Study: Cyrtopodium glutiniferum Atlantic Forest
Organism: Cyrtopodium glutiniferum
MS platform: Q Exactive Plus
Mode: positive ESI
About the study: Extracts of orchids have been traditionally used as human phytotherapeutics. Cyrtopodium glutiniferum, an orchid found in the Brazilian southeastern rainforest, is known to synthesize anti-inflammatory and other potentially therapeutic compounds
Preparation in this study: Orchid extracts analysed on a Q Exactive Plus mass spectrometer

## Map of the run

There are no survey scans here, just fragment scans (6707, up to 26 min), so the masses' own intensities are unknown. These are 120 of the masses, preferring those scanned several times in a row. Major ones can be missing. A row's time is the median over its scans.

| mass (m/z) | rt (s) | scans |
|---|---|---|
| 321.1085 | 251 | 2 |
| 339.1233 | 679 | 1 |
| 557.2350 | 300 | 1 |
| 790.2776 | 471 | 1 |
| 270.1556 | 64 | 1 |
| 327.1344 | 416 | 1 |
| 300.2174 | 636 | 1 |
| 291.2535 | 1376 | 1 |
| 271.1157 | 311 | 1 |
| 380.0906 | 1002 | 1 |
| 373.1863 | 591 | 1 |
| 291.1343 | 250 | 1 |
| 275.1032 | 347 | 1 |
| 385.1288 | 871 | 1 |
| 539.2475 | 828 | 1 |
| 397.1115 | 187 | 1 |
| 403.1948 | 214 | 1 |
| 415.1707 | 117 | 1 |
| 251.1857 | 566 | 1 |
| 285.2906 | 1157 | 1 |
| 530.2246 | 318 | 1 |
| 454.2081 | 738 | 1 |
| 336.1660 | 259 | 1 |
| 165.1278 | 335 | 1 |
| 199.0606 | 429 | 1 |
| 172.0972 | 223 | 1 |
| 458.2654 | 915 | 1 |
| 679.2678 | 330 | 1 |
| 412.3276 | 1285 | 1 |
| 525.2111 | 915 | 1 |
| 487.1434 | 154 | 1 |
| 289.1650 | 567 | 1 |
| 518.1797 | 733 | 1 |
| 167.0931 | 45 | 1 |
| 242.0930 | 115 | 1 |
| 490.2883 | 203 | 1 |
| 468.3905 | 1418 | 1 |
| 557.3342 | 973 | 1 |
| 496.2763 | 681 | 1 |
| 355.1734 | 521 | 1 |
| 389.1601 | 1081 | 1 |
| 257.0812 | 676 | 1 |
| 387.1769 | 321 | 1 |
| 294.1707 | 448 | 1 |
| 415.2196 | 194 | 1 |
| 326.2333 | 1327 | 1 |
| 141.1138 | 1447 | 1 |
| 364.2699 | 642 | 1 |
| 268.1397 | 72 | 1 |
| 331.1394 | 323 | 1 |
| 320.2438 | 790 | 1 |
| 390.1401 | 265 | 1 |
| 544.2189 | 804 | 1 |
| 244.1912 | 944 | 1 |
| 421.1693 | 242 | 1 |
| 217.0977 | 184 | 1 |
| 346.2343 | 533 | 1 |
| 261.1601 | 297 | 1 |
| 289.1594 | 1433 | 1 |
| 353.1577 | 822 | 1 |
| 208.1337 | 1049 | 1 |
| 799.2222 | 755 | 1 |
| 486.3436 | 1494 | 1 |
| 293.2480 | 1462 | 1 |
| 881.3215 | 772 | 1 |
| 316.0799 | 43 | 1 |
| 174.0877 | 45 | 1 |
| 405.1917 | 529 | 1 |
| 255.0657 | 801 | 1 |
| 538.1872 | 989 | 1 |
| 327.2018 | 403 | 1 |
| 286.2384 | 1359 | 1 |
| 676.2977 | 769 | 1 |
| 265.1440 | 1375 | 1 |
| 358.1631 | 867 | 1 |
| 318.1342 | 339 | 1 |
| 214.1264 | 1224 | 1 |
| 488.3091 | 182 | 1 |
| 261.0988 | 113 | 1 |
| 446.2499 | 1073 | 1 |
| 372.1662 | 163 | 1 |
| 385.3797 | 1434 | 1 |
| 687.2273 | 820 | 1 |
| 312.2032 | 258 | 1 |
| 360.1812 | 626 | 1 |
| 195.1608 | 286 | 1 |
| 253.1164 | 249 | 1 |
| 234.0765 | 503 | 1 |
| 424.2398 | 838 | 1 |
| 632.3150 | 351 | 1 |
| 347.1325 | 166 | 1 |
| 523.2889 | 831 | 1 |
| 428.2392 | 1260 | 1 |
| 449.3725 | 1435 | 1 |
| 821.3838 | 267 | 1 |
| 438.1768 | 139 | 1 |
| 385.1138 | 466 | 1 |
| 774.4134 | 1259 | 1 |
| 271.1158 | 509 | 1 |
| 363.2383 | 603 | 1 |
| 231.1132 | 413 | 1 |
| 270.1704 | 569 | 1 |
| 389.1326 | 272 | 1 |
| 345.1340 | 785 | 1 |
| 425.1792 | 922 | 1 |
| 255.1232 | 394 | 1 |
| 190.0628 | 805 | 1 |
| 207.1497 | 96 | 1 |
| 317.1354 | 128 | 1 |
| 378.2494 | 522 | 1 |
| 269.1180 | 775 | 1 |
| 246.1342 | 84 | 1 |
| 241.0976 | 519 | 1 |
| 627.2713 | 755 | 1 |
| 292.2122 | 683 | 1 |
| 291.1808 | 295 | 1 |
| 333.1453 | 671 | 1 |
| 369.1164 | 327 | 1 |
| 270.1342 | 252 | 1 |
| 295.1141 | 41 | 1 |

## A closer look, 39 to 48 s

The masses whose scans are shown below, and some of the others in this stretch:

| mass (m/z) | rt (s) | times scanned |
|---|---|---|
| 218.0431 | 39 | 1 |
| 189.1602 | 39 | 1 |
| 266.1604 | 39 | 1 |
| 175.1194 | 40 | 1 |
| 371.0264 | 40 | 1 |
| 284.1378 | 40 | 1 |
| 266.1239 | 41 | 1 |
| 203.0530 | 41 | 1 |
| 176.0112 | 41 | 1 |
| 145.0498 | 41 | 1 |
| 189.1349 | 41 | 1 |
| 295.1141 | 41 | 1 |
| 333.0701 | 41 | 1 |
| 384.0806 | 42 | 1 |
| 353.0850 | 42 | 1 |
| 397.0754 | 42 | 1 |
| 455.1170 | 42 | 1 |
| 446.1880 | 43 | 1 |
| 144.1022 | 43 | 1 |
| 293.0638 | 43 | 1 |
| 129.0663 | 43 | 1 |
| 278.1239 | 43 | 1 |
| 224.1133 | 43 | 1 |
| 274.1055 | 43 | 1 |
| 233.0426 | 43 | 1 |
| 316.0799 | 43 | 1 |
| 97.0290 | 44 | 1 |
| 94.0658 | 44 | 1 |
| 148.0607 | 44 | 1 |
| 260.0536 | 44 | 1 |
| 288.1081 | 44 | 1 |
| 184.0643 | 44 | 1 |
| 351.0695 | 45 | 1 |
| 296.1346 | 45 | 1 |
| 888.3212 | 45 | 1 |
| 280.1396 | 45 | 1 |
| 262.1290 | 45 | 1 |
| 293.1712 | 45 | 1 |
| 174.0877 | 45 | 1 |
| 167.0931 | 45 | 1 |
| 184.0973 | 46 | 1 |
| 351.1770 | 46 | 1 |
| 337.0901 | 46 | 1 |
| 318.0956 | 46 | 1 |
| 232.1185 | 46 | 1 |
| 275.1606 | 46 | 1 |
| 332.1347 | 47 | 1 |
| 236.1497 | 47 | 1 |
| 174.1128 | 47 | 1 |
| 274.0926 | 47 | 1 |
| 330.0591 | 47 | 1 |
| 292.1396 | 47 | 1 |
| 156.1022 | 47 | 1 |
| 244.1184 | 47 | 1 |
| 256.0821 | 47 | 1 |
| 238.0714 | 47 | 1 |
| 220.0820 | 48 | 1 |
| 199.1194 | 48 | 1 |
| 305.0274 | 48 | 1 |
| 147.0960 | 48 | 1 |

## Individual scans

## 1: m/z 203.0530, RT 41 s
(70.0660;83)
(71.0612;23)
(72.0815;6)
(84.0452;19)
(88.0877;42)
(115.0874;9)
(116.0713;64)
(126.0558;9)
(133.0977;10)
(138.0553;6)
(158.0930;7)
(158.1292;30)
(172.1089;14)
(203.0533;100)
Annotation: Small ions: 138.0553 C7H8NO2+, 126.0558 C6H8NO2+, 84.0452 C4H6NO+, 71.0612 C3H7N2+.

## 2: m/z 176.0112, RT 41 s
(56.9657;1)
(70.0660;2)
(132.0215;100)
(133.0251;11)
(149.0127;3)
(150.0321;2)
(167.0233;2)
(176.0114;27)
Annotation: Composition C7H7KNO2+; not identified further. Confidence 0.93. Likely class: Pyridines and derivatives. Another ion of the same compound would help confirm this.
Assigned peaks:
132.0215 C6H7KN+ (CO2 lost)
176.0114 C7H7KNO2+ (precursor)

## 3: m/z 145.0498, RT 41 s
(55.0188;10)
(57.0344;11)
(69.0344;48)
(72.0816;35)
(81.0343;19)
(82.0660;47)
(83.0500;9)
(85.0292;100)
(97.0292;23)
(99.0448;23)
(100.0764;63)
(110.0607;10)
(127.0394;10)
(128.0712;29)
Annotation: Composition C6H9O4+; not identified further. A better scan would help confirm this. Confidence 0.98.
Assigned peaks:
55.0188 C3H3O+ (C3H6O3 lost)
57.0344 C3H5O+ (C3H4O3 lost)
69.0344 C4H5O+ (C2H4O3 lost)
81.0343 C5H5O+ (CH2O2 + H2O lost)
83.0500 C5H7O+ (CH2O3 lost)
85.0292 C4H5O2+ (C2H4O2 lost)
97.0292 C5H5O2+ (CH4O2 lost)
99.0448 C5H7O2+ (CH2O2 lost)
127.0394 C6H7O3+ (H2O lost)

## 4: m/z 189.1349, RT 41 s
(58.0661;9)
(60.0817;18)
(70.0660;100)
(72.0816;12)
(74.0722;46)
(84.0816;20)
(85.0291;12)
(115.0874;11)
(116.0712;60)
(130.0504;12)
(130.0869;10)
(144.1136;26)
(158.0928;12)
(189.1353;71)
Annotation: Likely Targinine, CNC(=N)NCCCC(N)C(=O)O (C7H16N4O2, [M+H]+). Confidence 0.77. Likely class: Carboxylic acids and derivatives.
Assigned peaks:
58.0661 C3H8N+ (C4H9N3O2 lost)
60.0817 C3H10N+ (C4H7N3O2 lost)
70.0660 C4H8N+ (C3H9N3O2 lost)
72.0816 C4H10N+ (C3H7N3O2 lost)
84.0816 C5H10N+ (C2H7N3O2 lost)
85.0291 C4H5O2+ (C3H12N4 lost)
115.0874 C5H11N2O+ (C2H6N2O lost)
116.0712 C5H10NO2+ from *CCCC(N)C(=O)O
130.0869 C6H12NO2+ (CH5N3 lost)
144.1136 C6H14N3O+ (CH3NO lost)
158.0928 C6H12N3O2+ (CH5N lost)
189.1353 C7H17N4O2+ (precursor)
Ranked candidates for C7H16N4O2 [M+H]+:
Targinine, CNC(=N)NCCCC(N)C(=O)O 77%
none of these 23%

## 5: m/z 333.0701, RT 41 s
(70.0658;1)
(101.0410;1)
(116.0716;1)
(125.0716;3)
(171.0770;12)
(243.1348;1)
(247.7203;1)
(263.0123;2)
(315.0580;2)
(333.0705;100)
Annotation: Likely formula C10H18N2O8 ([M+K]+, ion C10H18KN2O8+). Another ion of the same compound would help confirm this. Confidence 0.90.
Assigned peaks:
70.0658 C4H8N+
116.0716 C5H10NO2+
125.0716 C6H9N2O+
171.0770 C7H11N2O3+ (C3H7KO5 lost)
333.0705 C10H18KN2O8+ (precursor)

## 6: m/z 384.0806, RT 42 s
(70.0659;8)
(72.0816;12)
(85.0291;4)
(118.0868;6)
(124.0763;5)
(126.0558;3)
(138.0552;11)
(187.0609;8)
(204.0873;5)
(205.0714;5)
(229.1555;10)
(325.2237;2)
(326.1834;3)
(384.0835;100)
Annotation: Small ions: 126.0558 C6H8NO2+, 124.0763 C7H10NO+, 118.0868 C5H12NO2+, 85.0291 C4H5O2+, 72.0816 C4H10N+, 70.0659 C4H8N+.

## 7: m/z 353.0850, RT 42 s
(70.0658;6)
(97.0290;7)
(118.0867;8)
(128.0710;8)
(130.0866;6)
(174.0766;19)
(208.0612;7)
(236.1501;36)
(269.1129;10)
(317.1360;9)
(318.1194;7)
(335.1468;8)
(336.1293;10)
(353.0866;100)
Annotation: Small ions: 130.0866 C6H12NO2+, 128.0710 C6H10NO2+, 118.0867 C5H12NO2+, 97.0290 C5H5O2+, 70.0658 C4H8N+.

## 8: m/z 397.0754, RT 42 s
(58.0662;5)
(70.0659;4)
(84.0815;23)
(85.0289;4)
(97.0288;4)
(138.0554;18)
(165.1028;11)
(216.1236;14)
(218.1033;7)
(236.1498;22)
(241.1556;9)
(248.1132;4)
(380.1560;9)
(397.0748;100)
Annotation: Small ions: 165.1028 C9H13N2O+, 138.0554 C7H8NO2+, 97.0288 C5H5O2+, 85.0289 C4H5O2+, 84.0815 C5H10N+, 70.0659 C4H8N+.

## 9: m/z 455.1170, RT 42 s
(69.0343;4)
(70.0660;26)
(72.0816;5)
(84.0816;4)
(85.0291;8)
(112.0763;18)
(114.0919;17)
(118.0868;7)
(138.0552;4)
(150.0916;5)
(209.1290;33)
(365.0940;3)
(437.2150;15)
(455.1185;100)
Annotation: Small ions: 118.0868 C5H12NO2+, 114.0919 C6H12NO+, 112.0763 C6H10NO+, 85.0291 C4H5O2+, 84.0816 C5H10N+, 72.0816 C4H10N+, 70.0660 C4H8N+, 69.0343 C4H5O+.

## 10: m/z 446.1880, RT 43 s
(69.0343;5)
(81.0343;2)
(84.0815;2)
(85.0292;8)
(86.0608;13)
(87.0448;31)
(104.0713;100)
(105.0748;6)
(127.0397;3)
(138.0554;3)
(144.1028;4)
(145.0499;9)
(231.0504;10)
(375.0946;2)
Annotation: Tentative formulas, best first: C16H32NO13+, score 0.77. If C16H32NO13+: peaks explained: 231.0504 C9H11O7+, 145.0499 C6H9O4+, 87.0448 C4H7O2+, 85.0292 C4H5O2+, 69.0343 C4H5O+.

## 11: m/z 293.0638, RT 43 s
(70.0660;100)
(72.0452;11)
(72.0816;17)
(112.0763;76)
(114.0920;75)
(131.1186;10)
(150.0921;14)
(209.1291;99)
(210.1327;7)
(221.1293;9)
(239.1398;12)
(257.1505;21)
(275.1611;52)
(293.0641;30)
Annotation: Small ions: 114.0920 C6H12NO+, 112.0763 C6H10NO+, 72.0816 C4H10N+, 72.0452 C3H6NO+, 70.0660 C4H8N+.

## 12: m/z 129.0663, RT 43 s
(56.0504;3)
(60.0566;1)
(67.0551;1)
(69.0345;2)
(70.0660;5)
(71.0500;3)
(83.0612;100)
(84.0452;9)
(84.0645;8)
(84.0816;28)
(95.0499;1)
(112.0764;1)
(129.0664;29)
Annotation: Composition C5H9N2O2+; not identified further. Confidence 1.00. Likely class: Carboxylic acids and derivatives.
Assigned peaks:
70.0660 C4H8N+ (CHNO2 lost)
83.0612 C4H7N2+ (CH2O2 lost)
84.0452 C4H6NO+ (CH3NO lost)
129.0664 C5H9N2O2+ (precursor)

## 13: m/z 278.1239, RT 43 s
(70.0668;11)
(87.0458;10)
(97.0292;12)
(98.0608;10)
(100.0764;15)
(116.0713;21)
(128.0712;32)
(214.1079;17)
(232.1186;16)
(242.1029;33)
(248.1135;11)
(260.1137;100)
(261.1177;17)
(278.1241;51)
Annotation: Likely formula C11H19NO7 ([M+H]+, ion C11H20NO7+). Confidence 0.93. Likely class: Carboxylic acids and derivatives.
Assigned peaks:
97.0292 C5H5O2+ (C6H15NO5 lost)
98.0608 C5H8NO+ (C6H12O6 lost)
100.0764 C5H10NO+ (C6H10O6 lost)
116.0713 C5H10NO2+ (C6H10O5 lost)
128.0712 C6H10NO2+ (C5H10O5 lost)
214.1079 C10H16NO4+ (CH2O2 + H2O lost)
232.1186 C10H18NO5+ (CH2O2 lost)
242.1029 C11H16NO5+ (2 H2O lost)
248.1135 C10H18NO6+ (CH2O lost)
260.1137 C11H18NO6+ (H2O lost)
278.1241 C11H20NO7+ (precursor)
Ranked candidates for C11H19NO7 [M+H]+:
N-(1-Deoxy-1-fructosyl)proline, O=C(O)C1CCCN1CC1(O)OC(CO)C(O)C1O 26%
O=C(O)C1CCCN1CC1(O)OCC(O)C(O)C1O 16%
O=C(OCC1OC(O)C(O)C(O)C1O)C1CCCN1 4%
O=CC(O)C(O)C(O)C(O)CN1CCCC1C(=O)O (in silico) 4%
none of these 50%

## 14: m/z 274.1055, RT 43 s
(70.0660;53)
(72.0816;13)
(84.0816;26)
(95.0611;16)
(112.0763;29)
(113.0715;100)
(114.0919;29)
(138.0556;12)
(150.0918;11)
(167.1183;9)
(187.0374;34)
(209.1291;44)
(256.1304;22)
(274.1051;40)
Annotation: Best ion formula, uncertain: C10H21KNO5+. Another ion of the same compound would help confirm this. Confidence 0.68.
Assigned peaks:
70.0660 C4H8N+
72.0816 C4H10N+
84.0816 C5H10N+ (C5H11KO5 lost)
112.0763 C6H10NO+
114.0919 C6H12NO+ (C4H9KO4 lost)
138.0556 C7H8NO2+
150.0918 C9H12NO+
187.0374 C6H12KO4+ (C4H9NO lost)
274.1051 C10H21KNO5+ (precursor)

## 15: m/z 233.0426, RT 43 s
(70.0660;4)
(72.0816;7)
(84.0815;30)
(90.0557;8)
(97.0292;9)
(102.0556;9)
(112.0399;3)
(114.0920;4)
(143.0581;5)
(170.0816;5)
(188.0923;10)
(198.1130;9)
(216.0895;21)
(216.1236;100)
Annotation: Small ions: 102.0556 C4H8NO2+, 97.0292 C5H5O2+, 90.0557 C3H8NO2+, 84.0815 C5H10N+, 72.0816 C4H10N+.

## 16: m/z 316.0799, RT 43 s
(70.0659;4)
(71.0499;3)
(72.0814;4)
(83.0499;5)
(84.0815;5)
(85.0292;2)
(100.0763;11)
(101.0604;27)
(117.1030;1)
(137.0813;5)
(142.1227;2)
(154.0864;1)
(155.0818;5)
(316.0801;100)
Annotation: Appears at about the same time as scan 13, and the two masses fit one molecule, C11H19NO7, as [M+H]+ there and [M+K]+ here. That would make the ion C11H19KNO7+.
Assigned peaks:
70.0659 C4H8N+
71.0499 C4H7O+
72.0814 C4H10N+
83.0499 C5H7O+
84.0815 C5H10N+
85.0292 C4H5O2+
100.0763 C5H10NO+
101.0604 C5H9O2+
137.0813 C5H13O4+ (C6H6KNO3 lost)
142.1227 C8H16NO+ (C3H3KO6 lost)
154.0864 C8H12NO2+ (C3H7KO5 lost)
316.0801 C11H19KNO7+ (precursor)

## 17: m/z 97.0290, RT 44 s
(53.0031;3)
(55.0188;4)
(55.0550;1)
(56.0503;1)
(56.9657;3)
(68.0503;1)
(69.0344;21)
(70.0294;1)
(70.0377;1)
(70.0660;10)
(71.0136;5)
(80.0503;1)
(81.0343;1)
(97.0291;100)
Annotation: Neutral losses: CO to 69.0344, C2H2O to 55.0188. Small ions: 71.0136 C3H3O2+.

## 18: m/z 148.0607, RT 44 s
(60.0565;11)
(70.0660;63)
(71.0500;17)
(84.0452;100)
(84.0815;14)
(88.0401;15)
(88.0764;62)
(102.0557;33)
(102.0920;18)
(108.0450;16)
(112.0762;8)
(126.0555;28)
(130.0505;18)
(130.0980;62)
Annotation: Likely formula C5H9NO4 ([M+H]+, ion C5H10NO4+). Confidence 0.98.
Assigned peaks:
70.0660 C4H8N+ (CH2O4 lost)
71.0500 C4H7O+ (CH3NO3 lost)
84.0452 C4H6NO+ (CH2O2 + H2O lost)
88.0401 C3H6NO2+ (C2H4O2 lost)
102.0557 C4H8NO2+ (CH2O2 lost)
130.0505 C5H8NO3+ (H2O lost)

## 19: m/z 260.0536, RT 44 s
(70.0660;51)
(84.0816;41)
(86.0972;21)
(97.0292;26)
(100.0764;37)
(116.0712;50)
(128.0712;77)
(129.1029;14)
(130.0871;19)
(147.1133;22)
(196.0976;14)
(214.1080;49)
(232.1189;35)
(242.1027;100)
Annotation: Composition C11H11NNaO5+; not identified further. Another ion of the same compound would help confirm this.

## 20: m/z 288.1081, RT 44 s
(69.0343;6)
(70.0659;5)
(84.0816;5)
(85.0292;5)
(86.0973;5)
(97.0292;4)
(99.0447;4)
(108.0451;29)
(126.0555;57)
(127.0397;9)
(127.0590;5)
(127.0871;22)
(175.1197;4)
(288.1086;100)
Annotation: Likely formula C12H17NO7 ([M+H]+, ion C12H18NO7+). Confidence 0.76.
Assigned peaks:
69.0343 C4H5O+
70.0659 C4H8N+
84.0816 C5H10N+
85.0292 C4H5O2+
86.0973 C5H12N+
97.0292 C5H5O2+ (C7H13NO5 lost)
99.0447 C5H7O2+ (C7H11NO5 lost)
108.0451 C6H6NO+ (C6H12O6 lost)
126.0555 C6H8NO2+ (C6H10O5 lost)
127.0397 C6H7O3+ (C6H11NO4 lost)
288.1086 C12H18NO7+ (precursor)

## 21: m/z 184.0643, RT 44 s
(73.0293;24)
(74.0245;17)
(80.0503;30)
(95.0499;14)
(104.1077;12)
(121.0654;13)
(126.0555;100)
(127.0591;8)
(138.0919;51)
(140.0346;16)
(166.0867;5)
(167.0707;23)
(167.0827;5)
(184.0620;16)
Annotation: Neutral losses: SO3 to 104.1077. Small ions: 121.0654 C8H9O+, 104.1077 C5H14NO+, 80.0503 C5H6N+.

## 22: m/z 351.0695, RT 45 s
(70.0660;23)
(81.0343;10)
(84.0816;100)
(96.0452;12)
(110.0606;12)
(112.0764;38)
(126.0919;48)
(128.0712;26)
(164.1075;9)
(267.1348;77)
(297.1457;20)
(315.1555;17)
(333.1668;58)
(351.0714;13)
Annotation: Small ions: 128.0712 C6H10NO2+, 126.0919 C7H12NO+, 112.0764 C6H10NO+, 110.0606 C6H8NO+, 96.0452 C5H6NO+, 84.0816 C5H10N+, 81.0343 C5H5O+.

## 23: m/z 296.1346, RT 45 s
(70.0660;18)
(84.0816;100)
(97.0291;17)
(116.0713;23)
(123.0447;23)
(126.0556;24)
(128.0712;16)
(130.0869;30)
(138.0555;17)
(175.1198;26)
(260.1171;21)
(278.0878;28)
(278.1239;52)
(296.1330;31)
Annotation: Likely formula C11H21NO8 ([M+H]+, ion C11H22NO8+). Confidence 0.94.
Assigned peaks:
70.0660 C4H8N+
84.0816 C5H10N+
97.0291 C5H5O2+
116.0713 C5H10NO2+ (C6H12O6 lost)
123.0447 C7H7O2+
126.0556 C6H8NO2+
128.0712 C6H10NO2+ (C5H12O6 lost)
130.0869 C6H12NO2+ (C5H10O6 lost)
138.0555 C7H8NO2+
296.1330 C11H22NO8+ (precursor)

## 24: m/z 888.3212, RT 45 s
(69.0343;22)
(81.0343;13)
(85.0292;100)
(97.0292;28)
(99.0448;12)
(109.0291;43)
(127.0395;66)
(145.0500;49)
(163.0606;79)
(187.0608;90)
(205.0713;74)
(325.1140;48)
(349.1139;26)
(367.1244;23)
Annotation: Likely formula C32H54O27 ([M+NH4]+, ion C32H58NO27+). Confidence 0.86.
Assigned peaks:
69.0343 C4H5O+
81.0343 C5H5O+
85.0292 C4H5O2+
97.0292 C5H5O2+
99.0448 C5H7O2+
109.0291 C6H5O2+
127.0395 C6H7O3+
145.0500 C6H9O4+
163.0606 C6H11O5+
187.0608 C8H11O5+
205.0713 C8H13O6+
325.1140 C12H21O10+
349.1139 C14H21O10+

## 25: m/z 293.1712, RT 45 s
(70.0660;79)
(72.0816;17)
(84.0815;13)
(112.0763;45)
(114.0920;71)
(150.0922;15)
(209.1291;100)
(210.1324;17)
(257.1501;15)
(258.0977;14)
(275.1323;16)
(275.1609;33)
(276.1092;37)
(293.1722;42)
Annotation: Likely formula C12H24N2O6 ([M+H]+, ion C12H25N2O6+). Confidence 0.97. Likely class: Organooxygen compounds.
Assigned peaks:
70.0660 C4H8N+
72.0816 C4H10N+
84.0815 C5H10N+
112.0763 C6H10NO+ (C6H15NO5 lost)
114.0920 C6H12NO+ (C6H13NO5 lost)
150.0922 C9H12NO+
209.1291 C11H17N2O2+
257.1501 C12H21N2O4+ (2 H2O lost)
275.1609 C12H23N2O5+ (H2O lost)
293.1722 C12H25N2O6+ (precursor)
Ranked candidates for C12H24N2O6 [M+H]+:
CC(=O)NCCCCNCC(=O)C(O)C(O)C(O)CO (in silico) 16%
none of these 84%

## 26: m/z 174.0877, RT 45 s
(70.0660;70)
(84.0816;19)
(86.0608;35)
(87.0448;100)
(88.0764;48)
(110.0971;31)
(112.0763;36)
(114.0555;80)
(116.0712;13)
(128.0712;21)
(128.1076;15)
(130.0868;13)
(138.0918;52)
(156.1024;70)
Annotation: Likely formula C6H11N3O3 ([M+H]+, ion C6H12N3O3+). Confidence 0.71.
Assigned peaks:
70.0660 C4H8N+ (C2H4N2O3 lost)
84.0816 C5H10N+ (CH2N2O3 lost)
86.0608 C4H8NO+ (C2H4N2O2 lost)
87.0448 C4H7O2+ (C2H5N3O lost)
88.0764 C4H10NO+ (C2H2N2O2 lost)
114.0555 C5H8NO2+ (CH4N2O lost)
116.0712 C5H10NO2+ (CH2N2O lost)
Ranked candidates for C6H11N3O3 [M+H]+:
2-oxoarginine, N=C(N)NCCCC(=O)C(=O)O 26%
none of these 74%

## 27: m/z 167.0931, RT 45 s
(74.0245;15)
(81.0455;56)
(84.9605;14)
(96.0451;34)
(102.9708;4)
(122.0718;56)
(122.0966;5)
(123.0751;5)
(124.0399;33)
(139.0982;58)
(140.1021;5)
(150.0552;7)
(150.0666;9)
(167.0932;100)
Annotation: Likely formula C7H10N4O ([M+H]+, ion C7H11N4O+). Confidence 0.98.
Assigned peaks:
81.0455 C4H5N2+ (C3H6N2O lost)
96.0451 C5H6NO+ (C2H5N3 lost)
122.0718 C6H8N3+ (CH3NO lost)
139.0982 C6H11N4+ (CO lost)
150.0666 C7H8N3O+ (NH3 lost)
167.0932 C7H11N4O+ (precursor)
Ranked candidates for C7H10N4O [M+H]+:
4-amino-5-formamidomethyl-2-methylpyrimidine, Cc1ncc(CNC=O)c(N)n1 41%
none of these 59%

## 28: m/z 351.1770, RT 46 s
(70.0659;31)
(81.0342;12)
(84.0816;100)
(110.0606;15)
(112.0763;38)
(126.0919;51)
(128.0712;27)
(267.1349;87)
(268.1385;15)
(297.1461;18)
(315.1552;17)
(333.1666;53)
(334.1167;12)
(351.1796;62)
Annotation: Likely formula C14H26N2O8 ([M+H]+, ion C14H27N2O8+). Confidence 0.99. Likely class: Carboxylic acids and derivatives.
Assigned peaks:
70.0659 C4H8N+
81.0342 C5H5O+
84.0816 C5H10N+
110.0606 C6H8NO+
112.0763 C6H10NO+
126.0919 C7H12NO+
128.0712 C6H10NO2+
267.1349 C13H19N2O4+
297.1461 C14H21N2O5+ (3 H2O lost)
333.1666 C14H25N2O7+ (H2O lost)
351.1796 C14H27N2O8+ (precursor)

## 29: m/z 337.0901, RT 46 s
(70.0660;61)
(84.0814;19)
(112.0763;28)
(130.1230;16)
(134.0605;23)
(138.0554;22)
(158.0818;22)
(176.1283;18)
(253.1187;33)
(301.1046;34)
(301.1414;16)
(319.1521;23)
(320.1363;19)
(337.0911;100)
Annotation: Small ions: 158.0818 C7H12NO3+, 138.0554 C7H8NO2+, 134.0605 C8H8NO+, 130.1230 C7H16NO+, 112.0763 C6H10NO+, 84.0814 C5H10N+, 70.0660 C4H8N+.

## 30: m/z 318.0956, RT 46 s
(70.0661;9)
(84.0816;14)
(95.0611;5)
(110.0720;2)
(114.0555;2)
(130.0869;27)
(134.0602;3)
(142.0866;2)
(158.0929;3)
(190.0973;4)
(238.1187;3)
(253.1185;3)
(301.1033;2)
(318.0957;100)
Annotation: Likely formula C11H21NO7 ([M+K]+, ion C11H21KNO7+). Confidence 0.89. Likely class: Carboxylic acids and derivatives. Another ion of the same compound would help confirm this.
Assigned peaks:
70.0661 C4H8N+
84.0816 C5H10N+
114.0555 C5H8NO2+
130.0869 C6H12NO2+ (C5H9KO5 lost)
134.0602 C8H8NO+
142.0866 C7H12NO2+ (C4H9KO5 lost)
318.0957 C11H21KNO7+ (precursor)

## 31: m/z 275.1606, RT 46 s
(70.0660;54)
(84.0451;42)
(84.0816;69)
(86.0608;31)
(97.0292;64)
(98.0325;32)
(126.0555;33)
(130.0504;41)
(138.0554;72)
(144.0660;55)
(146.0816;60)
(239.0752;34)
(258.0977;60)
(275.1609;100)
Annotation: Best ion formula, uncertain: C12H23N2O5+. Another ion of the same compound would help confirm this. Confidence 0.88.
Assigned peaks:
70.0660 C4H8N+
84.0451 C4H6NO+ (C8H17NO4 lost)
84.0816 C5H10N+ (C7H13NO5 lost)
86.0608 C4H8NO+ (C8H15NO4 lost)
97.0292 C5H5O2+ (C7H18N2O3 lost)
126.0555 C6H8NO2+ (C6H15NO3 lost)
130.0504 C5H8NO3+ (C7H15NO2 lost)
138.0554 C7H8NO2+
144.0660 C6H10NO3+ (C6H13NO2 lost)
146.0816 C6H12NO3+ (C6H11NO2 lost)
275.1609 C12H23N2O5+ (precursor)

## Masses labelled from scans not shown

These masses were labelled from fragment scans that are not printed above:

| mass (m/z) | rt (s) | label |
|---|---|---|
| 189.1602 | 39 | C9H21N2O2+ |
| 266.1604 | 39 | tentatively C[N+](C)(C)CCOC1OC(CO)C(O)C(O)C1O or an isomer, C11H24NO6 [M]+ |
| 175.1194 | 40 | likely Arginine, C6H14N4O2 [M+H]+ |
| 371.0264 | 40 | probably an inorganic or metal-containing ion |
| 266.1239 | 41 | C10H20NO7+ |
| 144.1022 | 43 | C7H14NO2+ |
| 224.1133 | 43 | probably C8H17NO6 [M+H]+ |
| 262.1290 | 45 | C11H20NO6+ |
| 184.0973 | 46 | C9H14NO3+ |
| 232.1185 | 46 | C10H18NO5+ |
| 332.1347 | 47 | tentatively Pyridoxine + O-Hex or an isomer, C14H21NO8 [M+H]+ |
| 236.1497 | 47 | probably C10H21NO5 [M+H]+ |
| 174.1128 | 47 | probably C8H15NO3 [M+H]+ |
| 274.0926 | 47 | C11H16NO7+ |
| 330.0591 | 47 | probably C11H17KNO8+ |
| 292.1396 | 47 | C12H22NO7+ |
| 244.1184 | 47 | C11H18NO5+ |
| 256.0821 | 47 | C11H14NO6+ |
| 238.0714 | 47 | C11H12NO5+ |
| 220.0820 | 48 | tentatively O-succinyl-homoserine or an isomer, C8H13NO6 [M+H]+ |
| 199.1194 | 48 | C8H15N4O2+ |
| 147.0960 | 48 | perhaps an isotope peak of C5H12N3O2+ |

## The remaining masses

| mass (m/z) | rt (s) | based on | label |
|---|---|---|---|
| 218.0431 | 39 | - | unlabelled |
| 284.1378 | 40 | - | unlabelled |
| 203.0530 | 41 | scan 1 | unlabelled |
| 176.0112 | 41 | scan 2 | probably C7H7KNO2+ |
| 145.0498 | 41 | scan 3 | probably C6H9O4+ |
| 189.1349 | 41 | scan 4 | likely Targinine, C7H16N4O2 [M+H]+ |
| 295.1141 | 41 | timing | probably [M+H]+ of the molecule that gives 333.0701 (C10H18N2O8) |
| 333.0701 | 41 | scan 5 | probably C10H18N2O8 [M+K]+ |
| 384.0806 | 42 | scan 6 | unlabelled |
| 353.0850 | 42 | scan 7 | unlabelled |
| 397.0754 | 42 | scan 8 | unlabelled |
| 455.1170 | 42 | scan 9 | unlabelled |
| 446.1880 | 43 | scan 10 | unlabelled |
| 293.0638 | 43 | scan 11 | unlabelled |
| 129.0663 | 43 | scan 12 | C5H9N2O2+ |
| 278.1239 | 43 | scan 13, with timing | probably [M+H]+ of the molecule that gives 316.0799 (C11H19NO7) |
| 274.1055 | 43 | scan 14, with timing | probably [M+K]+ of the molecule that gives 236.1497 (C10H21NO5) |
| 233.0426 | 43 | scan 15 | unlabelled |
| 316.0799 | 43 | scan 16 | probably C11H19NO7 [M+K]+ |
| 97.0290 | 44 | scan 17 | unlabelled |
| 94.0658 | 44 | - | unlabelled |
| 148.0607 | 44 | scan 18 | probably C5H9NO4 [M+H]+ |
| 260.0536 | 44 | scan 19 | probably C11H11NNaO5+ |
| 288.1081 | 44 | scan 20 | probably C12H17NO7 [M+H]+ |
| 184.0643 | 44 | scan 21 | unlabelled |
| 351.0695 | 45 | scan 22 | unlabelled |
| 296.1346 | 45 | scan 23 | probably C11H21NO8 [M+H]+ |
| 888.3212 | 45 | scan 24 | probably C32H54O27 [M+NH4]+ |
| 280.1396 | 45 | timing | probably [M+H]+ of the molecule that gives 318.0956 (C11H21NO7) |
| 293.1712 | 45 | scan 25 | probably C12H24N2O6 [M+H]+ |
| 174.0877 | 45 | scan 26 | probably C6H11N3O3 [M+H]+ |
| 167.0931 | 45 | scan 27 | probably C7H10N4O [M+H]+ |
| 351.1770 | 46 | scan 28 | probably C14H26N2O8 [M+H]+ |
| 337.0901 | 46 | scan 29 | unlabelled |
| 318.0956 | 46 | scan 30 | probably C11H21NO7 [M+K]+ |
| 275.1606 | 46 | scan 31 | tentatively C12H23N2O5+ |
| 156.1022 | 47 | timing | probably [M+H-H2O]+ of the molecule that gives 174.1128 (C8H15NO3) |
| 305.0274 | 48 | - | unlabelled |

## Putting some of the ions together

- At 41 s, 2 masses probably come from one molecule, C10H18N2O8: 333.0701 [M+K]+ and 295.1141 [M+H]+.
- At 43 s, 2 masses probably come from one molecule, C11H19NO7: 316.0799 [M+K]+ and 278.1239 [M+H]+.
- At 46 s, 2 masses probably come from one molecule, C11H21NO7: 318.0956 [M+K]+ and 280.1396 [M+H]+.
- At 47 s, 2 masses probably come from one molecule, C10H21NO5: 236.1497 [M+H]+ and 274.1055 [M+K]+.
- At 47 s, 2 masses probably come from one molecule, C8H15NO3: 174.1128 [M+H]+ and 156.1022 [M+H-H2O]+.